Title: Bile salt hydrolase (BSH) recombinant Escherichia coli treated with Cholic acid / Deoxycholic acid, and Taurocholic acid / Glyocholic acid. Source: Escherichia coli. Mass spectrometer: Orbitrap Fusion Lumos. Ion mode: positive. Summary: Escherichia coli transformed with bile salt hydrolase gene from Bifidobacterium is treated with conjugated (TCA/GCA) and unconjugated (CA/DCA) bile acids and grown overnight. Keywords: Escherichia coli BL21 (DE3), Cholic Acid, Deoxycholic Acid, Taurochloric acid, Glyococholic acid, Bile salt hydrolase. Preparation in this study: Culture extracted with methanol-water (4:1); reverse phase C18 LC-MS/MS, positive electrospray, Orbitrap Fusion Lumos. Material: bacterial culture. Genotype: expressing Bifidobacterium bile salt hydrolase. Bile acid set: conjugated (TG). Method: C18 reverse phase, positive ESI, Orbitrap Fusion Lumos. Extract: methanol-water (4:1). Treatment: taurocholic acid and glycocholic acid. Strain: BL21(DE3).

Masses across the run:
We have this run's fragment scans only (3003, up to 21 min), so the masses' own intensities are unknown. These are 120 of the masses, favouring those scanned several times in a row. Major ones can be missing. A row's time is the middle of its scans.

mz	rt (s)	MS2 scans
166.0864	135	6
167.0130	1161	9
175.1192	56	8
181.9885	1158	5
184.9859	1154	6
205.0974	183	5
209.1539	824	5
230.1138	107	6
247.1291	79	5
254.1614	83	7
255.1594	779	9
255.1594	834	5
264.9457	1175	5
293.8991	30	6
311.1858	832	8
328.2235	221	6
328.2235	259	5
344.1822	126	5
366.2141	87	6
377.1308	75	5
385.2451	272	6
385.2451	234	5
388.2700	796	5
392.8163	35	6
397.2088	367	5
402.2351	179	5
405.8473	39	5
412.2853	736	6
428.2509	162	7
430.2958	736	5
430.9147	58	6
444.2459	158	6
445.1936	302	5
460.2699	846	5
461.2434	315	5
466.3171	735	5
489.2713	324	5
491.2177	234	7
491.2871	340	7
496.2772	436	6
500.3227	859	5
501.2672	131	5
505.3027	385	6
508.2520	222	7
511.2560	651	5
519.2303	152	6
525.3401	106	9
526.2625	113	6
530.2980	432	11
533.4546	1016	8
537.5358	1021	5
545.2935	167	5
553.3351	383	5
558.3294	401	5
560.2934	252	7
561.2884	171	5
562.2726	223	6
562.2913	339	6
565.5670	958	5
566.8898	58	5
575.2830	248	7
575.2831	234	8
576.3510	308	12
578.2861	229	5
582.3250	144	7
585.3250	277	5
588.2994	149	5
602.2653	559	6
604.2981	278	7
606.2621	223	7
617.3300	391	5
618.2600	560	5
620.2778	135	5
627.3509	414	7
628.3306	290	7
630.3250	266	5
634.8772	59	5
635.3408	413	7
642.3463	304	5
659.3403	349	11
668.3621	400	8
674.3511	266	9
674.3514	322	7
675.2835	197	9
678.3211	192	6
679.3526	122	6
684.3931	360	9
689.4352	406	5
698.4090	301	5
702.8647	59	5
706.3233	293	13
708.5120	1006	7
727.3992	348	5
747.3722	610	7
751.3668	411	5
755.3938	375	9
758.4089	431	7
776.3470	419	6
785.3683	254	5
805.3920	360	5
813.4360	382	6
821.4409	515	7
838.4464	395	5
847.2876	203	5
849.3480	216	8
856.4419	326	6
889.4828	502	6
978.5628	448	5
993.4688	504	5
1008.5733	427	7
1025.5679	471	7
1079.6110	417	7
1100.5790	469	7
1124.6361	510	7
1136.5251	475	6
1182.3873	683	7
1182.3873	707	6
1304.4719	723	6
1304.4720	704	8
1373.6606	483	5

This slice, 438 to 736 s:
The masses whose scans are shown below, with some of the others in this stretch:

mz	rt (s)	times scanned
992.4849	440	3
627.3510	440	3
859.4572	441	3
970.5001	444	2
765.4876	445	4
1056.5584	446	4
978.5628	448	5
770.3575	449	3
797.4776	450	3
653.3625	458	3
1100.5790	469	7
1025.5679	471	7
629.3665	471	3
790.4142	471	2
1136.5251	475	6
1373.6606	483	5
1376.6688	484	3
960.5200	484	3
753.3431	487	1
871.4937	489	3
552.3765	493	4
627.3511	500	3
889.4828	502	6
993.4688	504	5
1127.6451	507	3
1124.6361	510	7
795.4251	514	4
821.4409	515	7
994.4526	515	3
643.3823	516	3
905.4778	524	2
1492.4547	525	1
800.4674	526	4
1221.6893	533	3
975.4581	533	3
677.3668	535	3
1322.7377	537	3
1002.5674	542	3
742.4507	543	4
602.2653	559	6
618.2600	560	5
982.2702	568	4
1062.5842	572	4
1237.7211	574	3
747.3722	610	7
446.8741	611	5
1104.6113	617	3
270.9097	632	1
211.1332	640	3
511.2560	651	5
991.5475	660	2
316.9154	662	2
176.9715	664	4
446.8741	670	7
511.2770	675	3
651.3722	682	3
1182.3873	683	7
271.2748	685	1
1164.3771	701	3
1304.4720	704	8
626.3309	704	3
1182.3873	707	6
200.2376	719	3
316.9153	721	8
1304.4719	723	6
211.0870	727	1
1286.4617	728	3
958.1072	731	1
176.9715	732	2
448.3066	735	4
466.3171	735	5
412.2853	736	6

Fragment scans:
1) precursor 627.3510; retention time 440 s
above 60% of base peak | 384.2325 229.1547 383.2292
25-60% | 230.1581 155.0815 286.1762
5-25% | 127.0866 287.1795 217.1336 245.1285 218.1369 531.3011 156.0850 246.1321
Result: [M+H]+ of C32H46N6O7; a weak lead is Isoleucine, L-prolyl-phenylalanyl-prolylglycyl-prolyl-, CCC(C)C(NC(=O)C1CCCN1C(=O)CNC(=O)C1CCCN1C(=O)C(Cc1ccccc1)NC(=O)C1CCCN1)C(=O)O or something close to it. Class: Polypeptides.
Assigned peaks:
  127.0866: C6H11N2O+
  155.0815: C7H11N2O2+
  217.1336: C13H17N2O+
  229.1547: C11H21N2O3+
  245.1285: C14H17N2O2+
  286.1762: C13H24N3O4+
  287.1795: C22H23+
  383.2292: C18H31N4O5+
  384.2325: C27H30NO+

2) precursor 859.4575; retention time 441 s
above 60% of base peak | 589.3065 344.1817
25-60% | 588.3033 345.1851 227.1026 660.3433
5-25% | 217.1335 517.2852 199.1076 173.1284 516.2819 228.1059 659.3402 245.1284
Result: Ion C41H63N8O12+, likely [M+H]+ of C41H62N8O12; structure open. A better scan would help confirm this.
Assigned peaks:
  173.1284: C8H17N2O2+
  199.1076: C9H15N2O3+
  217.1335: C13H17N2O+
  227.1026: C10H15N2O4+
  245.1284: C14H17N2O2+
  344.1817: C15H26N3O6+
  345.1851: C24H25O2+
  516.2819: C26H38N5O6+
  588.3033: C29H42N5O8+
  659.3402: C32H47N6O9+

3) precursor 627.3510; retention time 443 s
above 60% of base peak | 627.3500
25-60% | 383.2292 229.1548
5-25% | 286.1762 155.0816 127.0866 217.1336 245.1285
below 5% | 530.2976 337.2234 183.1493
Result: [M+H]+ of C32H46N6O7; a weak lead is Isoleucine, L-prolyl-phenylalanyl-prolylglycyl-prolyl-, CCC(C)C(NC(=O)C1CCCN1C(=O)CNC(=O)C1CCCN1C(=O)C(Cc1ccccc1)NC(=O)C1CCCN1)C(=O)O or something close to it. Class: Polypeptides.
Assigned peaks:
  127.0866: C6H11N2O+
  155.0816: C7H11N2O2+
  183.1493: C10H19N2O+
  217.1336: C13H17N2O+
  229.1548: C11H21N2O3+
  245.1285: C14H17N2O2+
  286.1762: C13H24N3O4+
  337.2234: C17H29N4O3+
  383.2292: C18H31N4O5+
  530.2976: C27H40N5O6+
  627.3500: C32H47N6O7+ (precursor)

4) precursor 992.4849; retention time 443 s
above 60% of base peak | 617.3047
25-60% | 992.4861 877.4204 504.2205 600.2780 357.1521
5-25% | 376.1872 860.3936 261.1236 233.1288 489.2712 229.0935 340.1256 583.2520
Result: Ion C47H66N11O13+, likely [M+H]+ of C47H65N11O13; structure open.
Assigned peaks:
  233.1288: C13H17N2O2+
  261.1236: C14H17N2O3+
  504.2205: C22H30N7O7+
  617.3047: C28H41N8O8+
  992.4861: C47H66N11O13+ (precursor)

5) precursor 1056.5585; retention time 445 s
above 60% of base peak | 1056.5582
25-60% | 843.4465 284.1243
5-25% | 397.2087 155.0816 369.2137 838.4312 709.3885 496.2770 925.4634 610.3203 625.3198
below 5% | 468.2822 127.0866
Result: Ion C46H78N11O17+, likely [M+H]+ of C46H77N11O17; structure open.
Assigned peaks:
  127.0866: C6H11N2O+
  155.0816: C7H11N2O2+
  284.1243: C12H18N3O5+
  1056.5582: C46H78N11O17+ (precursor)

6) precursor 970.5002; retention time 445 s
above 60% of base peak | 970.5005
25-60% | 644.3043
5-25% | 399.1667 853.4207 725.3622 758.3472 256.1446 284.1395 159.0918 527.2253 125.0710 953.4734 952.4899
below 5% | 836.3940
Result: Ion C45H68N11O13+, likely [M+H]+ of C45H67N11O13; structure open.
Assigned peaks:
  125.0710: C6H9N2O+
  159.0918: C10H11N2+
  256.1446: C15H18N3O+
  284.1395: C16H18N3O2+
  952.4899: C45H66N11O12+
  953.4734: C45H65N10O13+
  970.5005: C45H68N11O13+ (precursor)

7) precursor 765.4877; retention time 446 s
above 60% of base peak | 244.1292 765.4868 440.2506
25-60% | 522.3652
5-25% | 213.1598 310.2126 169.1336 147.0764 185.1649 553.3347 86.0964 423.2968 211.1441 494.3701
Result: Ion C37H65N8O9+, likely [M+H]+ of C37H64N8O9; structure open.
Assigned peaks:
  86.0964: C5H12N+
  147.0764: C5H11N2O3+
  169.1336: C9H17N2O+
  185.1649: C10H21N2O+
  211.1441: C11H19N2O2+
  213.1598: C11H21N2O2+
  244.1292: C10H18N3O4+
  310.2126: C16H28N3O3+
  440.2506: C20H34N5O6+
  494.3701: C26H48N5O4+
  522.3652: C27H48N5O5+
  553.3347: C26H45N6O7+
  765.4868: C37H65N8O9+ (precursor)

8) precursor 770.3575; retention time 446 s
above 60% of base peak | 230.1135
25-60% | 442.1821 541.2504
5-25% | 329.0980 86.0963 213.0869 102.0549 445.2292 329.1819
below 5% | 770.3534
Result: Ion C33H52N7O14+, likely [M+H]+ of C33H51N7O14; structure open. Class: Carboxylic acids and derivatives.
Assigned peaks:
  86.0963: C5H12N+
  102.0549: C4H8NO2+
  213.0869: C9H13N2O4+
  230.1135: C9H16N3O4+
  329.0980: C13H17N2O8+
  329.1819: C14H25N4O5+
  445.2292: C19H33N4O8+
  770.3534: C33H52N7O14+ (precursor)

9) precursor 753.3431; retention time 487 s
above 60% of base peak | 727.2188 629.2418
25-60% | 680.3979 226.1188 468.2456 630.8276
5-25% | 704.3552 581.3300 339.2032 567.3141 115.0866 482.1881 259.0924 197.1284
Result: Small ions: 115.0866 C5H11N2O+.

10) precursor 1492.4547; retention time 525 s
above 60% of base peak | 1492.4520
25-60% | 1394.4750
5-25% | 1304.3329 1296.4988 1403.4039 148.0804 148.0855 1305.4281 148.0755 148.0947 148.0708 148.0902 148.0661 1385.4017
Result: Neutral losses: H3PO4 to 1394.4750.

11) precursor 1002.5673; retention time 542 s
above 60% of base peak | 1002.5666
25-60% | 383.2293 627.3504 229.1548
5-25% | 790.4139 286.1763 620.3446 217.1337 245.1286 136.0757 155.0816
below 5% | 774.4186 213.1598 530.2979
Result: Ion C52H76N9O11+, likely [M+H]+ of C52H75N9O11; structure open.
Assigned peaks:
  136.0757: C8H10NO+
  155.0816: C7H11N2O2+
  213.1598: C11H21N2O2+
  217.1337: C13H17N2O+
  229.1548: C11H21N2O3+
  245.1286: C14H17N2O2+
  286.1763: C13H24N3O4+
  1002.5666: C52H76N9O11+ (precursor)

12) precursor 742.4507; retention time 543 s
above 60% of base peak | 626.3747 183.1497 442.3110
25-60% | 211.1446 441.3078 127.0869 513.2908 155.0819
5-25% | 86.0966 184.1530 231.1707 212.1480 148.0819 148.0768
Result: Ion formula probably C38H60N7O8+. Class: Polypeptides.
Assigned peaks:
  86.0966: C5H12N+
  127.0869: C6H11N2O+
  155.0819: C7H11N2O2+
  183.1497: C10H19N2O+
  211.1446: C11H19N2O2+
  231.1707: C11H23N2O3+
  441.3078: C22H41N4O5+
  513.2908: C24H41N4O8+

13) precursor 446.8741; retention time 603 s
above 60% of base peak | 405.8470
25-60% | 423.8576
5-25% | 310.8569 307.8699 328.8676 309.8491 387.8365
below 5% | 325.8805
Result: Likely inorganic or metal-containing ion.

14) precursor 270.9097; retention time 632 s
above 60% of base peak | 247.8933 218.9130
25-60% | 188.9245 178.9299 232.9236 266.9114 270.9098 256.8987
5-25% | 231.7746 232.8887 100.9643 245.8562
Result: Likely inorganic or metal-containing ion.

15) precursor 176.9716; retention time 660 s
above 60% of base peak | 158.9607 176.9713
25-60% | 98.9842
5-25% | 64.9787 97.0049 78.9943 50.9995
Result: [M+H]+ of CH6O6P2; best candidate, uncertain: Medronic acid, O=P(O)(O)CP(=O)(O)O. Class: Organic phosphonic acids and derivatives.
Assigned peaks:
  97.0049: CH6O3P+
  158.9607: CH5O5P2+
  176.9713: CH7O6P2+ (precursor)
Ranked candidates for CH6O6P2 [M+H]+:
  Medronic acid, O=P(O)(O)CP(=O)(O)O, p=65%
  not listed, p=35%

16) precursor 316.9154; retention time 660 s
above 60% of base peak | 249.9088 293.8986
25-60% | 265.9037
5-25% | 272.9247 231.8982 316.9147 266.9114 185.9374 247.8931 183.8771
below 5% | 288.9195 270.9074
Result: Likely inorganic or metal-containing ion.

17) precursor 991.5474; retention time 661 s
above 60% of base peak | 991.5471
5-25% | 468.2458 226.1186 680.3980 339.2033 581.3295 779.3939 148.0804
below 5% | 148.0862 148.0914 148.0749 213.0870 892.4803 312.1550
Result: Ion formula probably C46H75N10O14+.
Assigned peaks:
  213.0870: C9H13N2O4+
  226.1186: C10H16N3O3+
  312.1550: C14H22N3O5+
  991.5471: C46H75N10O14+ (precursor)

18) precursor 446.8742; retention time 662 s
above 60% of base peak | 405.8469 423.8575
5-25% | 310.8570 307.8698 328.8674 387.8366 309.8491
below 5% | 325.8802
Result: Likely inorganic or metal-containing ion.

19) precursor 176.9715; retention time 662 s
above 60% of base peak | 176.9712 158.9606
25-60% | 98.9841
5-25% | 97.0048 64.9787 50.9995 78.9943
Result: [M+H]+ of CH6O6P2; best candidate, uncertain: Medronic acid, O=P(O)(O)CP(=O)(O)O. Class: Organic phosphonic acids and derivatives.
Assigned peaks:
  97.0048: CH6O3P+
  158.9606: CH5O5P2+
  176.9712: CH7O6P2+ (precursor)
Ranked candidates for CH6O6P2 [M+H]+:
  Medronic acid, O=P(O)(O)CP(=O)(O)O, p=65%
  not listed, p=35%

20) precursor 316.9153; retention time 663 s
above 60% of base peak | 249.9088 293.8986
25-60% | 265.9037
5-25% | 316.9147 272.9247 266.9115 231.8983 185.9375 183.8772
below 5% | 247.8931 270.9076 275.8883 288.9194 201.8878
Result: Likely inorganic or metal-containing ion.

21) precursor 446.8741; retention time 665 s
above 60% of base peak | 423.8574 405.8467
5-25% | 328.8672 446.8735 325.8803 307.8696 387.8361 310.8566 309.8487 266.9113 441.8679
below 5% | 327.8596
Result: Likely inorganic or metal-containing ion.

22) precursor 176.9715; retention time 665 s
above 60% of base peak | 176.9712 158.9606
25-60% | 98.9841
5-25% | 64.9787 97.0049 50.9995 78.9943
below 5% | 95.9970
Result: [M+H]+ of CH6O6P2; best candidate, uncertain: Medronic acid, O=P(O)(O)CP(=O)(O)O. Class: Organic phosphonic acids and derivatives.
Assigned peaks:
  97.0049: CH6O3P+
  158.9606: CH5O5P2+
  176.9712: CH7O6P2+ (precursor)
Ranked candidates for CH6O6P2 [M+H]+:
  Medronic acid, O=P(O)(O)CP(=O)(O)O, p=65%
  not listed, p=35%

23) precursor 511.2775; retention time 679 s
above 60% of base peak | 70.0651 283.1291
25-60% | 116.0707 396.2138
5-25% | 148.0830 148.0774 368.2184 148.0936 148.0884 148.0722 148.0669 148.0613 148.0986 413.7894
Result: Small ions: 116.0707 C5H10NO2+, 70.0651 C4H8N+.

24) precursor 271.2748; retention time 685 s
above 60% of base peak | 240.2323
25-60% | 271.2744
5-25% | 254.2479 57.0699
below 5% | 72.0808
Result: [M+H]+ of C16H34N2O; a weak lead is N-[3-(methylamino)propyl]dodecanamide, CCCCCCCCCCCC(=O)NCCCNC or something close to it.
Assigned peaks:
  57.0699: C4H9+
  72.0808: C4H10N+
  240.2323: C15H30NO+
  254.2479: C16H32NO+
  271.2744: C16H35N2O+ (precursor)

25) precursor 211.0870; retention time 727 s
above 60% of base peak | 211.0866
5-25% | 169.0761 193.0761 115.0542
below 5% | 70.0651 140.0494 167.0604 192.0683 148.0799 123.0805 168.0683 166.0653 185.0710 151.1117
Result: Likely 1-acetyl beta carboline, CC(=O)c1nccc2c1[nH]c1ccccc12 (C13H10N2O, [M+H]+). Class: Harmala alkaloids.
Assigned peaks:
  115.0542: C9H7+
  140.0494: C10H6N+
  166.0653: C12H8N+
  167.0604: C11H7N2+
  168.0683: C11H8N2+•
  169.0761: C11H9N2+
  185.0710: C11H9N2O+
  192.0683: C13H8N2+•
  193.0761: C13H9N2+
  211.0866: C13H11N2O+ (precursor)
Ranked candidates for C13H10N2O [M+H]+:
  1-acetyl beta carboline, CC(=O)c1nccc2c1[nH]c1ccccc12, p=89%
  not listed, p=11%

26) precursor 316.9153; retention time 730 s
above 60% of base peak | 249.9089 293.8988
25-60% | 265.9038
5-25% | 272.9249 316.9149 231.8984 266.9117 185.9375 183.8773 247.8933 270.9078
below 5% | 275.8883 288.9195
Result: Likely inorganic or metal-containing ion.

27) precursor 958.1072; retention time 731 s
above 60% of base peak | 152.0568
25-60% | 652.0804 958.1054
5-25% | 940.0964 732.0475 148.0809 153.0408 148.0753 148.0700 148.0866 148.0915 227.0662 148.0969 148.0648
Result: Ion C28H35N9O23P3+, likely [M]+ of C28H35N9O23P3; structure open.
Assigned peaks:
  152.0568: C5H6N5O+
  153.0408: C5H5N4O2+
  227.0662: C9H11N2O5+
  940.0964: C28H33N9O22P3+
  958.1054: C28H35N9O23P3+ (precursor)

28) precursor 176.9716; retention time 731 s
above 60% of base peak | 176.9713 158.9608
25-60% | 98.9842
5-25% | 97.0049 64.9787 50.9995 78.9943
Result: [M+H]+ of CH6O6P2; best candidate, uncertain: Medronic acid, O=P(O)(O)CP(=O)(O)O. Class: Organic phosphonic acids and derivatives.
Assigned peaks:
  97.0049: CH6O3P+
  158.9608: CH5O5P2+
  176.9713: CH7O6P2+ (precursor)
Ranked candidates for CH6O6P2 [M+H]+:
  Medronic acid, O=P(O)(O)CP(=O)(O)O, p=65%
  not listed, p=35%

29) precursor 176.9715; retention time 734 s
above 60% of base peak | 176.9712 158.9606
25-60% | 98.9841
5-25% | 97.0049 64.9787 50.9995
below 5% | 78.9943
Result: [M+H]+ of CH6O6P2; best candidate, uncertain: Medronic acid, O=P(O)(O)CP(=O)(O)O. Class: Organic phosphonic acids and derivatives.
Assigned peaks:
  97.0049: CH6O3P+
  158.9606: CH5O5P2+
  176.9712: CH7O6P2+ (precursor)
Ranked candidates for CH6O6P2 [M+H]+:
  Medronic acid, O=P(O)(O)CP(=O)(O)O, p=65%
  not listed, p=35%

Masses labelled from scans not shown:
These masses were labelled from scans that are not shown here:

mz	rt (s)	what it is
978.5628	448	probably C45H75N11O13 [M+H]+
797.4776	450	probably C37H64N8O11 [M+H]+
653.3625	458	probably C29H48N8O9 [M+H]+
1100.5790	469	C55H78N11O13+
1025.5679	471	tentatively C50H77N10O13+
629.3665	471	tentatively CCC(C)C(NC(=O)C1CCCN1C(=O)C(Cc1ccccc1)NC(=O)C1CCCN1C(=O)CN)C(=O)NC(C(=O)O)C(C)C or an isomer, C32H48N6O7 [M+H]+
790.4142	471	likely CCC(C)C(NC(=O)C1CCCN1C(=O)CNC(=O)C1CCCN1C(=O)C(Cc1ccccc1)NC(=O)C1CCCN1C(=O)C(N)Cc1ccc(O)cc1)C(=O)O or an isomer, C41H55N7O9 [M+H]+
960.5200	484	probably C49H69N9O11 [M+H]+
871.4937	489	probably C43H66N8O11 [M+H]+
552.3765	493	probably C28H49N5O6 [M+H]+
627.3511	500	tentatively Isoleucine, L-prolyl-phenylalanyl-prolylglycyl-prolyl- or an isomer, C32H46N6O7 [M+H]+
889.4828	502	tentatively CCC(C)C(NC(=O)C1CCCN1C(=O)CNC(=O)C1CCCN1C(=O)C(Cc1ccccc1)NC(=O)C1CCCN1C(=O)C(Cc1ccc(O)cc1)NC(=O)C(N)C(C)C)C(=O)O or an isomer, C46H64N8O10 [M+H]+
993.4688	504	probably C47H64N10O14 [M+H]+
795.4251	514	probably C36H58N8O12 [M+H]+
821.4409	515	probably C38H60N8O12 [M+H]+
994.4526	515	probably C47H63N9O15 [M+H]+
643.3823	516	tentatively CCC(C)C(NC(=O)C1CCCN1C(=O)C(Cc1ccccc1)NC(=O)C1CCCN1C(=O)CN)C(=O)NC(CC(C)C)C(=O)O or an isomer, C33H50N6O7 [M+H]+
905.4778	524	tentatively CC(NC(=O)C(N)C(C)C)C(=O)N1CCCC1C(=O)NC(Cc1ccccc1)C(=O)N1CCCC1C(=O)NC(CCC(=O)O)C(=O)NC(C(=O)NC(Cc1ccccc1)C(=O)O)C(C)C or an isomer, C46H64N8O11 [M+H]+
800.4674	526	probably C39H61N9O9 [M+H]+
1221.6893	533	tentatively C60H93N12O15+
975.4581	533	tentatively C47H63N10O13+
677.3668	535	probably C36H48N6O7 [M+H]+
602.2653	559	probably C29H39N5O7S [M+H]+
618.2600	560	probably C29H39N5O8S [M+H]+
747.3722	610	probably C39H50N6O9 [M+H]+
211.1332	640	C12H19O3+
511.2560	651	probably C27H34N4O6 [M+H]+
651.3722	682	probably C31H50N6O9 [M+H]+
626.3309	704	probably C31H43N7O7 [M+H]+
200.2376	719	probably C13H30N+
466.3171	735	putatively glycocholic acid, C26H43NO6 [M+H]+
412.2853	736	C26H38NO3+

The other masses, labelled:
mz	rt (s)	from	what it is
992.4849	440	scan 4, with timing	probably C47H65N11O13 [M+H]+, though it may just be [M+Na]+ of the molecule that gives 970.5001 (C45H67N11O13)
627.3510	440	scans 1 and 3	tentatively Isoleucine, L-prolyl-phenylalanyl-prolylglycyl-prolyl- or an isomer, C32H46N6O7 [M+H]+
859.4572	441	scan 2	probably C41H62N8O12 [M+H]+
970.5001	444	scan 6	probably C45H67N11O13 [M+H]+
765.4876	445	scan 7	probably C37H64N8O9 [M+H]+
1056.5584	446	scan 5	probably C46H77N11O17 [M+H]+
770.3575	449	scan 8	probably C33H51N7O14 [M+H]+
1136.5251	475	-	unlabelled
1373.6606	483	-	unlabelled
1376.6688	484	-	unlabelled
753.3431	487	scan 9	unlabelled
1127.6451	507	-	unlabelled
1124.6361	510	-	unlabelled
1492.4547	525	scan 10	unlabelled
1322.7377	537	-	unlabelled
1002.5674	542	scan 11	probably C52H75N9O11 [M+H]+
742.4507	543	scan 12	tentatively C38H60N7O8+
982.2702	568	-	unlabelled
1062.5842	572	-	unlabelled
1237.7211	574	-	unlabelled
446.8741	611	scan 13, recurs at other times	probably an inorganic or metal-containing ion (perhaps background, or a peak's tail)
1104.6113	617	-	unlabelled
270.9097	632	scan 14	probably an inorganic or metal-containing ion
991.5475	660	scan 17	tentatively C46H75N10O14+
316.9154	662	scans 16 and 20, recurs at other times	probably an inorganic or metal-containing ion (perhaps background, or a peak's tail)
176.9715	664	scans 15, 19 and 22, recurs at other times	tentatively Medronic acid, CH6O6P2 [M+H]+ (perhaps background, or a peak's tail)
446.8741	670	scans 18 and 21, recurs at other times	probably an inorganic or metal-containing ion (perhaps background, or a peak's tail)
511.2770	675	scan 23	unlabelled
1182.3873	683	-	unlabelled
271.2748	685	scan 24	tentatively N-[3-(methylamino)propyl]dodecanamide or an isomer, C16H34N2O [M+H]+, usually a lab contaminant
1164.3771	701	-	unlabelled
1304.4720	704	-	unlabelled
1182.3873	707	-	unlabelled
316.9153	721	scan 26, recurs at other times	probably an inorganic or metal-containing ion (perhaps background, or a peak's tail)
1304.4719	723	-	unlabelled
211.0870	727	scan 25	likely 1-acetyl beta carboline, C13H10N2O [M+H]+
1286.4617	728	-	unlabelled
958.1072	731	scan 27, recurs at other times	probably C28H35N9O23P3 [M]+ (perhaps background, or a peak's tail)
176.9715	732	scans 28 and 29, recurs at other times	tentatively Medronic acid, CH6O6P2 [M+H]+ (perhaps background, or a peak's tail)
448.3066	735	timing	probably [M+H-H2O]+ of the molecule that gives 466.3171 (putatively glycocholic acid)

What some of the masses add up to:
- At 735 s, 2 masses probably come from one molecule, putatively glycocholic acid (C26H43NO6): 466.3171 [M+H]+ and 448.3066 [M+H-H2O]+.